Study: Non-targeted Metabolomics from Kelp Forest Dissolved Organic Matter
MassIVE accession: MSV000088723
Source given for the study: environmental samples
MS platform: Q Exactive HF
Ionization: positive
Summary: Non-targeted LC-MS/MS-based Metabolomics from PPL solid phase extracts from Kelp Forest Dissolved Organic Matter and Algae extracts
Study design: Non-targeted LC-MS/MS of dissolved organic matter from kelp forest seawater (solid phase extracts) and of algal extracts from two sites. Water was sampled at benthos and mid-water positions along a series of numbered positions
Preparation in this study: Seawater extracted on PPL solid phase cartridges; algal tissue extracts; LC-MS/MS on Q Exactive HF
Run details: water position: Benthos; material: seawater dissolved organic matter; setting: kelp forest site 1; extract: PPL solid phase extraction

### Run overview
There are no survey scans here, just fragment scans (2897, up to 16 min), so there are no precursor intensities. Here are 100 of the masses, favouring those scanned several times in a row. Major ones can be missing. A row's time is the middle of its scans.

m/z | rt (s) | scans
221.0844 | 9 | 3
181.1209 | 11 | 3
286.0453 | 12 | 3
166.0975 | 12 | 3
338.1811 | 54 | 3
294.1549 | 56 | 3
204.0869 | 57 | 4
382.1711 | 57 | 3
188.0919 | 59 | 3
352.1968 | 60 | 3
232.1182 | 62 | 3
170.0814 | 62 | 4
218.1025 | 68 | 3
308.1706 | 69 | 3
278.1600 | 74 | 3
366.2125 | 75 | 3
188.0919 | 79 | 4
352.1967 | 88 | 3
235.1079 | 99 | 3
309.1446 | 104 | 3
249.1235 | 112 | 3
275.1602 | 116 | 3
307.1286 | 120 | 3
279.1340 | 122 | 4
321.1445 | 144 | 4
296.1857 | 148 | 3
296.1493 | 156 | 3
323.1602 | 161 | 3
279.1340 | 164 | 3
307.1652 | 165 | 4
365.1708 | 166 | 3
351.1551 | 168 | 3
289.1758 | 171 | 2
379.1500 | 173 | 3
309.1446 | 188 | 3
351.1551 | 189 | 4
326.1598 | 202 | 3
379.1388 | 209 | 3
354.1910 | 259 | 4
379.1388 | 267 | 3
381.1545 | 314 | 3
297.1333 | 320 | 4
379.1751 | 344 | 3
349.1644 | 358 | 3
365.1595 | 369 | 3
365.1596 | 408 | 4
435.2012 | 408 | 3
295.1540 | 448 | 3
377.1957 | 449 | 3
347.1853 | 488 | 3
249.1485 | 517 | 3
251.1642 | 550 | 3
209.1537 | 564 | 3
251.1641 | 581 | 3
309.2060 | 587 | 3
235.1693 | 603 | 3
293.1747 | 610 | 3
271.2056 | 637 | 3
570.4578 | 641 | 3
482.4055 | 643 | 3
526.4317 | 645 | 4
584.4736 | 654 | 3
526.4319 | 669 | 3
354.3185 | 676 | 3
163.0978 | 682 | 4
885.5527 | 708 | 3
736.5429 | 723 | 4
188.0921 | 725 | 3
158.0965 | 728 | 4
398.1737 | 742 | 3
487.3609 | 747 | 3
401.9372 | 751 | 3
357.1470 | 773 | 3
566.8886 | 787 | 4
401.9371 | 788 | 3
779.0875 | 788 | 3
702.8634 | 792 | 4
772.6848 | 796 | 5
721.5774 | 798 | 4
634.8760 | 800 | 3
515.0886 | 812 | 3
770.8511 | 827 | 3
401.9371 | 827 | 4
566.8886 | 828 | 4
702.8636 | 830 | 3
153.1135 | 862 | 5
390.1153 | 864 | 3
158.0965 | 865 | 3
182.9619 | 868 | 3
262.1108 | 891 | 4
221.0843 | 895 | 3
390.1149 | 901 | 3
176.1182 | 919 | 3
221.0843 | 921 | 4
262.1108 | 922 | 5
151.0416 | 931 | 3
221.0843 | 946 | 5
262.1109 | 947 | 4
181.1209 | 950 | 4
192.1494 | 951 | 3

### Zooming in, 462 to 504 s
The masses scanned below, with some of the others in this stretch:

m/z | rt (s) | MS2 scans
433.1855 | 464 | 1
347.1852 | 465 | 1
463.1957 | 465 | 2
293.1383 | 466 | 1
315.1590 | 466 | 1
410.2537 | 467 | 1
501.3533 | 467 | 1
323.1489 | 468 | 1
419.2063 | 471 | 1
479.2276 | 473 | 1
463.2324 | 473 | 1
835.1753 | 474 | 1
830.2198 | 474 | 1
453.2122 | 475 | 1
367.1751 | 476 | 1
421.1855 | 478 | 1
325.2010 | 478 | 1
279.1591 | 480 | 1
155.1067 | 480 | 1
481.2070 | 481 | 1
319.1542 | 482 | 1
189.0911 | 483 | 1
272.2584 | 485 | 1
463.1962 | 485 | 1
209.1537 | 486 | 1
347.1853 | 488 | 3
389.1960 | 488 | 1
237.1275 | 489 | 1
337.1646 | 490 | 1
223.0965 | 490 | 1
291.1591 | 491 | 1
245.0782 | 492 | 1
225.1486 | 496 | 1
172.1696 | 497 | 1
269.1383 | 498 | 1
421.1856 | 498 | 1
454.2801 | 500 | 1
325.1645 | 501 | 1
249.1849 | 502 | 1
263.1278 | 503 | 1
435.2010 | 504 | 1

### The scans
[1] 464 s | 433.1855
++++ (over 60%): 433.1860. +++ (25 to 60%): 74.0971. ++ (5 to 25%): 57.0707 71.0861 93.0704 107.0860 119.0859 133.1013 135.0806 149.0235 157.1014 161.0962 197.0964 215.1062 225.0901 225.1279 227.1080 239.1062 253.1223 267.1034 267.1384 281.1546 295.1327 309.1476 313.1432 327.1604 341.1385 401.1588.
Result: Ion formula probably C23H29O8+. Estimated probability 0.57.
Peak assignments:
m/z 433.1860 C23H29O8+ (precursor)
m/z 341.1385 C20H21O5+
m/z 327.1604 C20H23O4+
m/z 313.1432 C19H21O4+
m/z 295.1327 C19H19O3+
m/z 281.1546 C19H21O2+
m/z 267.1384 C18H19O2+
m/z 253.1223 C17H17O2+
m/z 239.1062 C16H15O2+
m/z 227.1080 C15H15O2+
m/z 225.1279 C16H17O+
m/z 215.1062 C14H15O2+
m/z 197.0964 C14H13O+
m/z 161.0962 C11H13O+
m/z 157.1014 C12H13+
m/z 149.0235 C8H5O3+
m/z 135.0806 C9H11O+
m/z 133.1013 C10H13+
m/z 119.0859 C9H11+
m/z 107.0860 C8H11+
m/z 93.0704 C7H9+
m/z 71.0861 C5H11+
m/z 57.0707 C4H9+

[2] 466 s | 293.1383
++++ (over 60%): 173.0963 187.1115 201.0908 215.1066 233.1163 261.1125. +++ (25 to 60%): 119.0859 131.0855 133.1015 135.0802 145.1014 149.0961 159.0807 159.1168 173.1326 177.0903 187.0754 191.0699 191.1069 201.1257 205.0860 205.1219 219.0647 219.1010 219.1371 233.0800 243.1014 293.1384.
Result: Ion formula C16H21O5+; adduct and structure open. Estimated probability 1.00.
Peak assignments:
m/z 293.1384 C16H21O5+ (precursor)
m/z 261.1125 C15H17O4+
m/z 243.1014 C15H15O3+
m/z 219.0647 C12H11O4+
m/z 215.1066 C14H15O2+
m/z 205.1219 C13H17O2+
m/z 205.0860 C12H13O3+
m/z 201.0908 C13H13O2+
m/z 191.1069 C12H15O2+
m/z 191.0699 C11H11O3+
m/z 187.1115 C13H15O+
m/z 187.0754 C12H11O2+
m/z 173.1326 C13H17+
m/z 173.0963 C12H13O+
m/z 159.1168 C12H15+
m/z 159.0807 C11H11O+
m/z 149.0961 C10H13O+
m/z 145.1014 C11H13+
m/z 135.0802 C9H11O+
m/z 133.1015 C10H13+
m/z 131.0855 C10H11+
m/z 119.0859 C9H11+

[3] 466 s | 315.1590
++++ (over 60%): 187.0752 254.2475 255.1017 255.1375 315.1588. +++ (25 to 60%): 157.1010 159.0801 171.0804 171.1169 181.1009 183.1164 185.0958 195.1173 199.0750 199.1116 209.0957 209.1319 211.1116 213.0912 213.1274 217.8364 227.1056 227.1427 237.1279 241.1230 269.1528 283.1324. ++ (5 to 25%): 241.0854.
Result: Ion C19H23O4+, likely [M+H]+ of C19H22O4; structure open. Estimated probability 0.81. Likely class: Prenol lipids. A better scan would help confirm this.
Possible structures for C19H22O4 [M+H]+ (probability):
CC(=O)c1ccc2c(c1)C(=O)CC1C(C)(C(=O)O)CCCC21C, p=0.49
other, p=0.51
Peak assignments:
m/z 315.1588 C19H23O4+ (precursor)
m/z 255.1017 C16H15O3+
m/z 241.1230 C16H17O2+
m/z 237.1279 C17H17O+
m/z 227.1427 C16H19O+
m/z 213.1274 C15H17O+
m/z 213.0912 C14H13O2+
m/z 211.1116 C15H15O+
m/z 209.1319 C16H17+
m/z 209.0957 C15H13O+
m/z 199.1116 C14H15O+
m/z 199.0750 C13H11O2+
m/z 195.1173 C15H15+
m/z 187.0752 C12H11O2+
m/z 185.0958 C13H13O+
m/z 183.1164 C14H15+
m/z 181.1009 C14H13+
m/z 171.1169 C13H15+
m/z 171.0804 C12H11O+
m/z 159.0801 C11H11O+
m/z 157.1010 C12H13+

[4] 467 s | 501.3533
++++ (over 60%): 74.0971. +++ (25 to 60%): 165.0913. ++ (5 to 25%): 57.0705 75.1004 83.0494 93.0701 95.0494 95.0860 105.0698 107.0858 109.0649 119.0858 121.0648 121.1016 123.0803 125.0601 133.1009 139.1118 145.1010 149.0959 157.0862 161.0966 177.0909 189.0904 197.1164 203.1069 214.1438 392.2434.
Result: Small ions: 165.0913 C10H13O2+, 157.0862 C8H13O3+, 139.1118 C9H15O+, 125.0601 C7H9O2+, 123.0803 C8H11O+, 121.1016 C9H13+, 121.0648 C8H9O+, 119.0858 C9H11+, 109.0649 C7H9O+, 107.0858 C8H11+, 105.0698 C8H9+, 95.0860 C7H11+, 95.0494 C6H7O+, 93.0701 C7H9+, 83.0494 C5H7O+, 74.0971 C4H12N+. Formula candidates: C26H49N2O7+, score 0.45. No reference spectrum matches.

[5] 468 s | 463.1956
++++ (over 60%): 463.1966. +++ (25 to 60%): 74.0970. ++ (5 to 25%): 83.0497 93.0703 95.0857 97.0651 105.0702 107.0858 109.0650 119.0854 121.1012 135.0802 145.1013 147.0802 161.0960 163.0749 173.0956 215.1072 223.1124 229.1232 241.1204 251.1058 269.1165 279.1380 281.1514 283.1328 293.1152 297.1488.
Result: Neutral losses: C6H12O6 to 283.1328. Small ions: 161.0960 C11H13O+, 145.1013 C11H13+, 135.0802 C9H11O+, 121.1012 C9H13+, 119.0854 C9H11+, 109.0650 C7H9O+, 107.0858 C8H11+, 105.0702 C8H9+, 97.0651 C6H9O+, 95.0857 C7H11+, 93.0703 C7H9+, 83.0497 C5H7O+, 74.0970 C4H12N+. Formula candidates: C18H32N4O8P+, score 0.10. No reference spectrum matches.

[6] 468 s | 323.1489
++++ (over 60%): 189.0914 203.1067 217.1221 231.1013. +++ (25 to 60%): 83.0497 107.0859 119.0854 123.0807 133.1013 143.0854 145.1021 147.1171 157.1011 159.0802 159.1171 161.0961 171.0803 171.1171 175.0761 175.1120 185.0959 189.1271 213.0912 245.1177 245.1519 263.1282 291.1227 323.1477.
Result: Ion C17H23O6+, likely [M+H]+ of C17H22O6; structure open. Estimated probability 0.90.
Peak assignments:
m/z 323.1477 C17H23O6+ (precursor)
m/z 291.1227 C16H19O5+
m/z 263.1282 C15H19O4+
m/z 245.1177 C15H17O3+
m/z 231.1013 C14H15O3+
m/z 217.1221 C14H17O2+
m/z 213.0912 C14H13O2+
m/z 203.1067 C13H15O2+
m/z 189.1271 C13H17O+
m/z 189.0914 C12H13O2+
m/z 185.0959 C13H13O+
m/z 175.1120 C12H15O+
m/z 175.0761 C11H11O2+
m/z 171.1171 C13H15+
m/z 171.0803 C12H11O+
m/z 161.0961 C11H13O+
m/z 159.1171 C12H15+
m/z 159.0802 C11H11O+
m/z 157.1011 C12H13+
m/z 147.1171 C11H15+
m/z 145.1021 C11H13+
m/z 143.0854 C11H11+
m/z 133.1013 C10H13+
m/z 123.0807 C8H11O+
m/z 119.0854 C9H11+
m/z 107.0859 C8H11+
m/z 83.0497 C5H7O+

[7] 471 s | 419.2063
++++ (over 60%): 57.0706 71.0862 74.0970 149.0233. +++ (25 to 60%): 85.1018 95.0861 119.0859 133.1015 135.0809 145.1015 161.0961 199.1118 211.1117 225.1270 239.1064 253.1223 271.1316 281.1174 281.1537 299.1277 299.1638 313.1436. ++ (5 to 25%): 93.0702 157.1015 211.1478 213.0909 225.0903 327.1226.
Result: Ion formula probably C23H31O7+. Estimated probability 0.81.
Peak assignments:
m/z 313.1436 C19H21O4+
m/z 299.1638 C19H23O3+
m/z 299.1277 C18H19O4+
m/z 281.1537 C19H21O2+
m/z 253.1223 C17H17O2+
m/z 239.1064 C16H15O2+
m/z 225.1270 C16H17O+
m/z 213.0909 C14H13O2+
m/z 211.1478 C16H19+
m/z 211.1117 C15H15O+
m/z 199.1118 C14H15O+
m/z 161.0961 C11H13O+
m/z 157.1015 C12H13+
m/z 149.0233 C8H5O3+
m/z 145.1015 C11H13+
m/z 135.0809 C9H11O+
m/z 133.1015 C10H13+
m/z 119.0859 C9H11+
m/z 95.0861 C7H11+
m/z 93.0702 C7H9+
m/z 85.1018 C6H13+
m/z 71.0862 C5H11+
m/z 57.0706 C4H9+

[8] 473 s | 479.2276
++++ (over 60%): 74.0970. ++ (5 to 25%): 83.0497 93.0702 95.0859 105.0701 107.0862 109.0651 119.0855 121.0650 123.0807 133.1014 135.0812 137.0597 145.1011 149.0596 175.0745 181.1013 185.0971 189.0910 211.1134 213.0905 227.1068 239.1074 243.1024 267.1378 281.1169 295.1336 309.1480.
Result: Ion formula probably C25H35O9+. Estimated probability 0.75.
Peak assignments:
m/z 267.1378 C18H19O2+
m/z 243.1024 C15H15O3+
m/z 239.1074 C16H15O2+
m/z 227.1068 C15H15O2+
m/z 213.0905 C14H13O2+
m/z 189.0910 C12H13O2+
m/z 185.0971 C13H13O+
m/z 181.1013 C14H13+
m/z 149.0596 C9H9O2+
m/z 145.1011 C11H13+
m/z 137.0597 C8H9O2+
m/z 135.0812 C9H11O+
m/z 133.1014 C10H13+
m/z 123.0807 C8H11O+
m/z 121.0650 C8H9O+
m/z 119.0855 C9H11+
m/z 109.0651 C7H9O+
m/z 107.0862 C8H11+
m/z 105.0701 C8H9+
m/z 95.0859 C7H11+
m/z 93.0702 C7H9+
m/z 83.0497 C5H7O+

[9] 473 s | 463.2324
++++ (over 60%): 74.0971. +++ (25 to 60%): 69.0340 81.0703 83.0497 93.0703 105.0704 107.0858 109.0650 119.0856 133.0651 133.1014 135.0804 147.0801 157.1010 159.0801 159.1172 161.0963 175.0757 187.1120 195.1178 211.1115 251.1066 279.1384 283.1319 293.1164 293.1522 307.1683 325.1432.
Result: Ion formula probably C25H35O8+. Estimated probability 0.59.
Peak assignments:
m/z 251.1066 C17H15O2+
m/z 211.1115 C15H15O+
m/z 195.1178 C15H15+
m/z 187.1120 C13H15O+
m/z 175.0757 C11H11O2+
m/z 161.0963 C11H13O+
m/z 159.1172 C12H15+
m/z 159.0801 C11H11O+
m/z 157.1010 C12H13+
m/z 147.0801 C10H11O+
m/z 135.0804 C9H11O+
m/z 133.1014 C10H13+
m/z 133.0651 C9H9O+
m/z 119.0856 C9H11+
m/z 109.0650 C7H9O+
m/z 107.0858 C8H11+
m/z 105.0704 C8H9+
m/z 93.0703 C7H9+
m/z 83.0497 C5H7O+
m/z 81.0703 C6H9+
m/z 69.0340 C4H5O+

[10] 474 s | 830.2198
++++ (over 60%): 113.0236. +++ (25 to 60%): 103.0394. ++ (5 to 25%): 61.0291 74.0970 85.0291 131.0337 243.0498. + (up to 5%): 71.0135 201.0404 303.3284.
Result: Small ions: 113.0236 C5H5O3+, 103.0394 C4H7O3+, 74.0970 C4H12N+. No formula scored well. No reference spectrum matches.

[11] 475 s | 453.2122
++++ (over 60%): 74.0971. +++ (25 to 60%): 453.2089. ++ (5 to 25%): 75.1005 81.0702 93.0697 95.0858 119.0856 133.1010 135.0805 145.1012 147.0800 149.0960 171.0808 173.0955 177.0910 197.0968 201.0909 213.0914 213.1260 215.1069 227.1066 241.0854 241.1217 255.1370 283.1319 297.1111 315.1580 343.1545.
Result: Small ions: 149.0960 C10H13O+, 145.1012 C11H13+, 135.0805 C9H11O+, 133.1010 C10H13+, 119.0856 C9H11+, 95.0858 C7H11+, 93.0697 C7H9+, 81.0702 C6H9+, 74.0971 C4H12N+. No formula scored well. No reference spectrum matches.

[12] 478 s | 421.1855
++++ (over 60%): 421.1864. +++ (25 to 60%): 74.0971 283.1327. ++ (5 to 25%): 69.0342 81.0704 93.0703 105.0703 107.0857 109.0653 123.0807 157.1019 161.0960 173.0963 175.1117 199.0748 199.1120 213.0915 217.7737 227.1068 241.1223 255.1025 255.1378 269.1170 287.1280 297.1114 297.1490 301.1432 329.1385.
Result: Ion formula probably C22H29O8+. Estimated probability 0.58.
Possible structures for C22H28O8 [M+H]+ (probability):
C=C1C(=O)OC2C=C(C)C(OC(=O)C(=CC)CO)CC3OC3(C)CC(OC(C)=O)C12, p=0.13
C=C1C(=O)OC2C=C(C)CCC3OC3(COC(C)=O)CC(OC(=O)C3(C)OC3C)C12, p=0.03
other, p=0.84
Peak assignments:
m/z 421.1864 C22H29O8+ (precursor)
m/z 329.1385 C19H21O5+
m/z 301.1432 C18H21O4+
m/z 297.1490 C19H21O3+
m/z 287.1280 C17H19O4+
m/z 283.1327 C18H19O3+
m/z 269.1170 C17H17O3+
m/z 255.1378 C17H19O2+
m/z 255.1025 C16H15O3+
m/z 241.1223 C16H17O2+
m/z 227.1068 C15H15O2+
m/z 213.0915 C14H13O2+
m/z 199.1120 C14H15O+
m/z 199.0748 C13H11O2+
m/z 175.1117 C12H15O+
m/z 173.0963 C12H13O+
m/z 161.0960 C11H13O+
m/z 157.1019 C12H13+
m/z 123.0807 C8H11O+
m/z 109.0653 C7H9O+
m/z 107.0857 C8H11+
m/z 105.0703 C8H9+
m/z 93.0703 C7H9+
m/z 81.0704 C6H9+
m/z 69.0342 C4H5O+

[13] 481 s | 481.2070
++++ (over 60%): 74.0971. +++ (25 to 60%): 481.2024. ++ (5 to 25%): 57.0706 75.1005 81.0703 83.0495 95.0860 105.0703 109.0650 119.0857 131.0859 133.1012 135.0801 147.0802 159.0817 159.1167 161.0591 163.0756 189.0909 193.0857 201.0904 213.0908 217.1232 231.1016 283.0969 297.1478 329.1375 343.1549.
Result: Small ions: 159.1167 C12H15+, 133.1012 C10H13+, 131.0859 C10H11+, 119.0857 C9H11+, 109.0650 C7H9O+, 105.0703 C8H9+, 95.0860 C7H11+, 83.0495 C5H7O+, 81.0703 C6H9+. No formula scored well. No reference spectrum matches.

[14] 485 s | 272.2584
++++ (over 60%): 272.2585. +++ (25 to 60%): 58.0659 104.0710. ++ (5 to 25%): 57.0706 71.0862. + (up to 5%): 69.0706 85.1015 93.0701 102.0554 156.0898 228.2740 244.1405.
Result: Likely 2-(Dodecyldimethylammonio)acetate, CCCCCCCCCCCC[N+](C)(C)CC(=O)[O-] or a close isomer (C16H33NO2, [M+H]+). Estimated probability 0.82. Likely class: Carboxylic acids and derivatives.
Peak assignments:
m/z 272.2585 C16H34NO2+ (precursor)
m/z 104.0710 C4H10NO2+
m/z 85.1015 C6H13+
m/z 71.0862 C5H11+
m/z 58.0659 C3H8N+
m/z 57.0706 C4H9+

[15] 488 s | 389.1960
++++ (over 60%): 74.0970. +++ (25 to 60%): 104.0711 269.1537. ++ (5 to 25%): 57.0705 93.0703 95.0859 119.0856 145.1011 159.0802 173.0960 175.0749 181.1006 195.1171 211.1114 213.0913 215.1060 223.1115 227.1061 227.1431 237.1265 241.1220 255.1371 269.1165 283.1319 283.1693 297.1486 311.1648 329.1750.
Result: Ion formula probably C22H29O6+. Estimated probability 0.81.
Peak assignments:
m/z 329.1750 C20H25O4+
m/z 311.1648 C20H23O3+
m/z 297.1486 C19H21O3+
m/z 283.1693 C19H23O2+
m/z 269.1537 C18H21O2+
m/z 241.1220 C16H17O2+
m/z 227.1431 C16H19O+
m/z 223.1115 C16H15O+
m/z 213.0913 C14H13O2+
m/z 211.1114 C15H15O+
m/z 195.1171 C15H15+
m/z 181.1006 C14H13+
m/z 175.0749 C11H11O2+
m/z 173.0960 C12H13O+
m/z 159.0802 C11H11O+
m/z 145.1011 C11H13+
m/z 119.0856 C9H11+
m/z 95.0859 C7H11+
m/z 93.0703 C7H9+
m/z 57.0705 C4H9+

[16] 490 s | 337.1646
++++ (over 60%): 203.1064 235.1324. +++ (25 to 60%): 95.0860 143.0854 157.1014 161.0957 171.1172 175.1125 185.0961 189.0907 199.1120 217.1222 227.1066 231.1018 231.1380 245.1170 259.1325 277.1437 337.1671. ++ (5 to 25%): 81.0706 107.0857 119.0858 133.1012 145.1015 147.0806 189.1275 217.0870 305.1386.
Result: Ion C18H25O6+, likely [M+H]+ of C18H24O6; structure open. Estimated probability 0.83.
Peak assignments:
m/z 337.1671 C18H25O6+ (precursor)
m/z 305.1386 C17H21O5+
m/z 277.1437 C16H21O4+
m/z 259.1325 C16H19O3+
m/z 245.1170 C15H17O3+
m/z 235.1324 C14H19O3+
m/z 231.1380 C15H19O2+
m/z 231.1018 C14H15O3+
m/z 227.1066 C15H15O2+
m/z 217.1222 C14H17O2+
m/z 217.0870 C13H13O3+
m/z 203.1064 C13H15O2+
m/z 199.1120 C14H15O+
m/z 189.1275 C13H17O+
m/z 189.0907 C12H13O2+
m/z 185.0961 C13H13O+
m/z 175.1125 C12H15O+
m/z 171.1172 C13H15+
m/z 161.0957 C11H13O+
m/z 157.1014 C12H13+
m/z 147.0806 C10H11O+
m/z 145.1015 C11H13+
m/z 143.0854 C11H11+
m/z 133.1012 C10H13+
m/z 119.0858 C9H11+
m/z 107.0857 C8H11+
m/z 95.0860 C7H11+
m/z 81.0706 C6H9+

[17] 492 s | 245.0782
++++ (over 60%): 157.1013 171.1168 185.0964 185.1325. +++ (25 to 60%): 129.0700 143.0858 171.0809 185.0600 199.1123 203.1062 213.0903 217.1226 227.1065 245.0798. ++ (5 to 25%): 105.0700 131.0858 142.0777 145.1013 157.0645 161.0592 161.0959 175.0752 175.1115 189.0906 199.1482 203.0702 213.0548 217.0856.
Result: Ion formula probably C12H14NaO4+.

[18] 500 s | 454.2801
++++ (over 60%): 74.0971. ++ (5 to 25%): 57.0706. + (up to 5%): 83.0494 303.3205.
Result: Ion formula probably C24H40NO7+. Another ion of the same compound would help confirm this. Estimated probability 0.68.
Peak assignments:
m/z 74.0971 C4H12N+
m/z 57.0706 C4H9+

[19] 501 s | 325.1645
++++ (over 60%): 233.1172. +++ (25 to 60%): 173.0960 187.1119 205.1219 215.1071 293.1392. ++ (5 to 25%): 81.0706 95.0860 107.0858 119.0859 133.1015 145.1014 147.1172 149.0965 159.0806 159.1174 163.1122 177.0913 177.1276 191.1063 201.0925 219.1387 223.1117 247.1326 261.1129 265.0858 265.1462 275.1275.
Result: Ion C17H25O6+, likely [M+H]+ of C17H24O6; structure open. Estimated probability 0.87.
Peak assignments:
m/z 293.1392 C16H21O5+
m/z 275.1275 C16H19O4+
m/z 261.1129 C15H17O4+
m/z 247.1326 C15H19O3+
m/z 233.1172 C14H17O3+
m/z 223.1117 C16H15O+
m/z 219.1387 C14H19O2+
m/z 215.1071 C14H15O2+
m/z 205.1219 C13H17O2+
m/z 191.1063 C12H15O2+
m/z 187.1119 C13H15O+
m/z 177.1276 C12H17O+
m/z 177.0913 C11H13O2+
m/z 173.0960 C12H13O+
m/z 163.1122 C11H15O+
m/z 159.1174 C12H15+
m/z 159.0806 C11H11O+
m/z 149.0965 C10H13O+
m/z 147.1172 C11H15+
m/z 145.1014 C11H13+
m/z 133.1015 C10H13+
m/z 119.0859 C9H11+
m/z 107.0858 C8H11+
m/z 95.0860 C7H11+
m/z 81.0706 C6H9+

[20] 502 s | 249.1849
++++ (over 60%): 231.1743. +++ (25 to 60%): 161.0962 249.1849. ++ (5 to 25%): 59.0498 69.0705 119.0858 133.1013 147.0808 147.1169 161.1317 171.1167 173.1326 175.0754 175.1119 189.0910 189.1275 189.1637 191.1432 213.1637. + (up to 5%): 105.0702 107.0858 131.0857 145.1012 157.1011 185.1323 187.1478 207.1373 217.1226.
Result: Ion C16H25O2+, likely [M+H]+ of C16H24O2; structure open. Estimated probability 0.82.
Peak assignments:
m/z 249.1849 C16H25O2+ (precursor)
m/z 231.1743 C16H23O+
m/z 213.1637 C16H21+
m/z 191.1432 C13H19O+
m/z 189.1637 C14H21+
m/z 189.1275 C13H17O+
m/z 187.1478 C14H19+
m/z 185.1323 C14H17+
m/z 175.1119 C12H15O+
m/z 173.1326 C13H17+
m/z 171.1167 C13H15+
m/z 161.0962 C11H13O+
m/z 147.1169 C11H15+
m/z 147.0808 C10H11O+
m/z 145.1012 C11H13+
m/z 133.1013 C10H13+
m/z 119.0858 C9H11+
m/z 107.0858 C8H11+
m/z 105.0702 C8H9+
m/z 69.0705 C5H9+
m/z 59.0498 C3H7O+

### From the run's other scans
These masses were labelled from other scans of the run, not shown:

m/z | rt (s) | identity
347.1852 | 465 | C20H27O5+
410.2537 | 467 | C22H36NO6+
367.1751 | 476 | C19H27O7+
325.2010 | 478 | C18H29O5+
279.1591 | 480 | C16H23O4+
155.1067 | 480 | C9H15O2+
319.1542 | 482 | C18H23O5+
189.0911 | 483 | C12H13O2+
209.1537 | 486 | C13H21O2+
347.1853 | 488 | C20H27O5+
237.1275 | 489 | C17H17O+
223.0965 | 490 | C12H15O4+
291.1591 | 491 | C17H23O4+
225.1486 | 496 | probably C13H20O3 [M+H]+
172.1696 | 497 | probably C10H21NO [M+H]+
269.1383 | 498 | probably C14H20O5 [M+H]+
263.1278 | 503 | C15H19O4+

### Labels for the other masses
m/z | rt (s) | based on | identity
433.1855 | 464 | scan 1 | tentatively C23H29O8+
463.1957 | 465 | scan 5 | unknown
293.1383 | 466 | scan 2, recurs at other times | C16H21O5+ (perhaps background, or a peak's tail)
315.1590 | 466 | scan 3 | probably C19H22O4 [M+H]+
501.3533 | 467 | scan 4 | unknown
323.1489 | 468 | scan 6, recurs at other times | probably C17H22O6 [M+H]+ (perhaps background, or a peak's tail)
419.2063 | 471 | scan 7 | tentatively C23H31O7+
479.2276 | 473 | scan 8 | tentatively C25H35O9+
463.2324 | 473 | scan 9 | tentatively C25H35O8+
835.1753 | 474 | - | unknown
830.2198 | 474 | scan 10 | unknown
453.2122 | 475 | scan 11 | unknown
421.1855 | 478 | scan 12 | tentatively C22H29O8+
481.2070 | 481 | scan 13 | unknown
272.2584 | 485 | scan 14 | likely 2-(Dodecyldimethylammonio)acetate or an isomer, C16H33NO2 [M+H]+, usually a lab contaminant
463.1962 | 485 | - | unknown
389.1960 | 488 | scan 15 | tentatively C22H29O6+
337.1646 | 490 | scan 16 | probably C18H24O6 [M+H]+
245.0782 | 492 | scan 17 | tentatively C12H14NaO4+
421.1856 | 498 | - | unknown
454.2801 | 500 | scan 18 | tentatively C24H40NO7+
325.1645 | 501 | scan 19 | probably C17H24O6 [M+H]+
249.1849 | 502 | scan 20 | probably C16H24O2 [M+H]+
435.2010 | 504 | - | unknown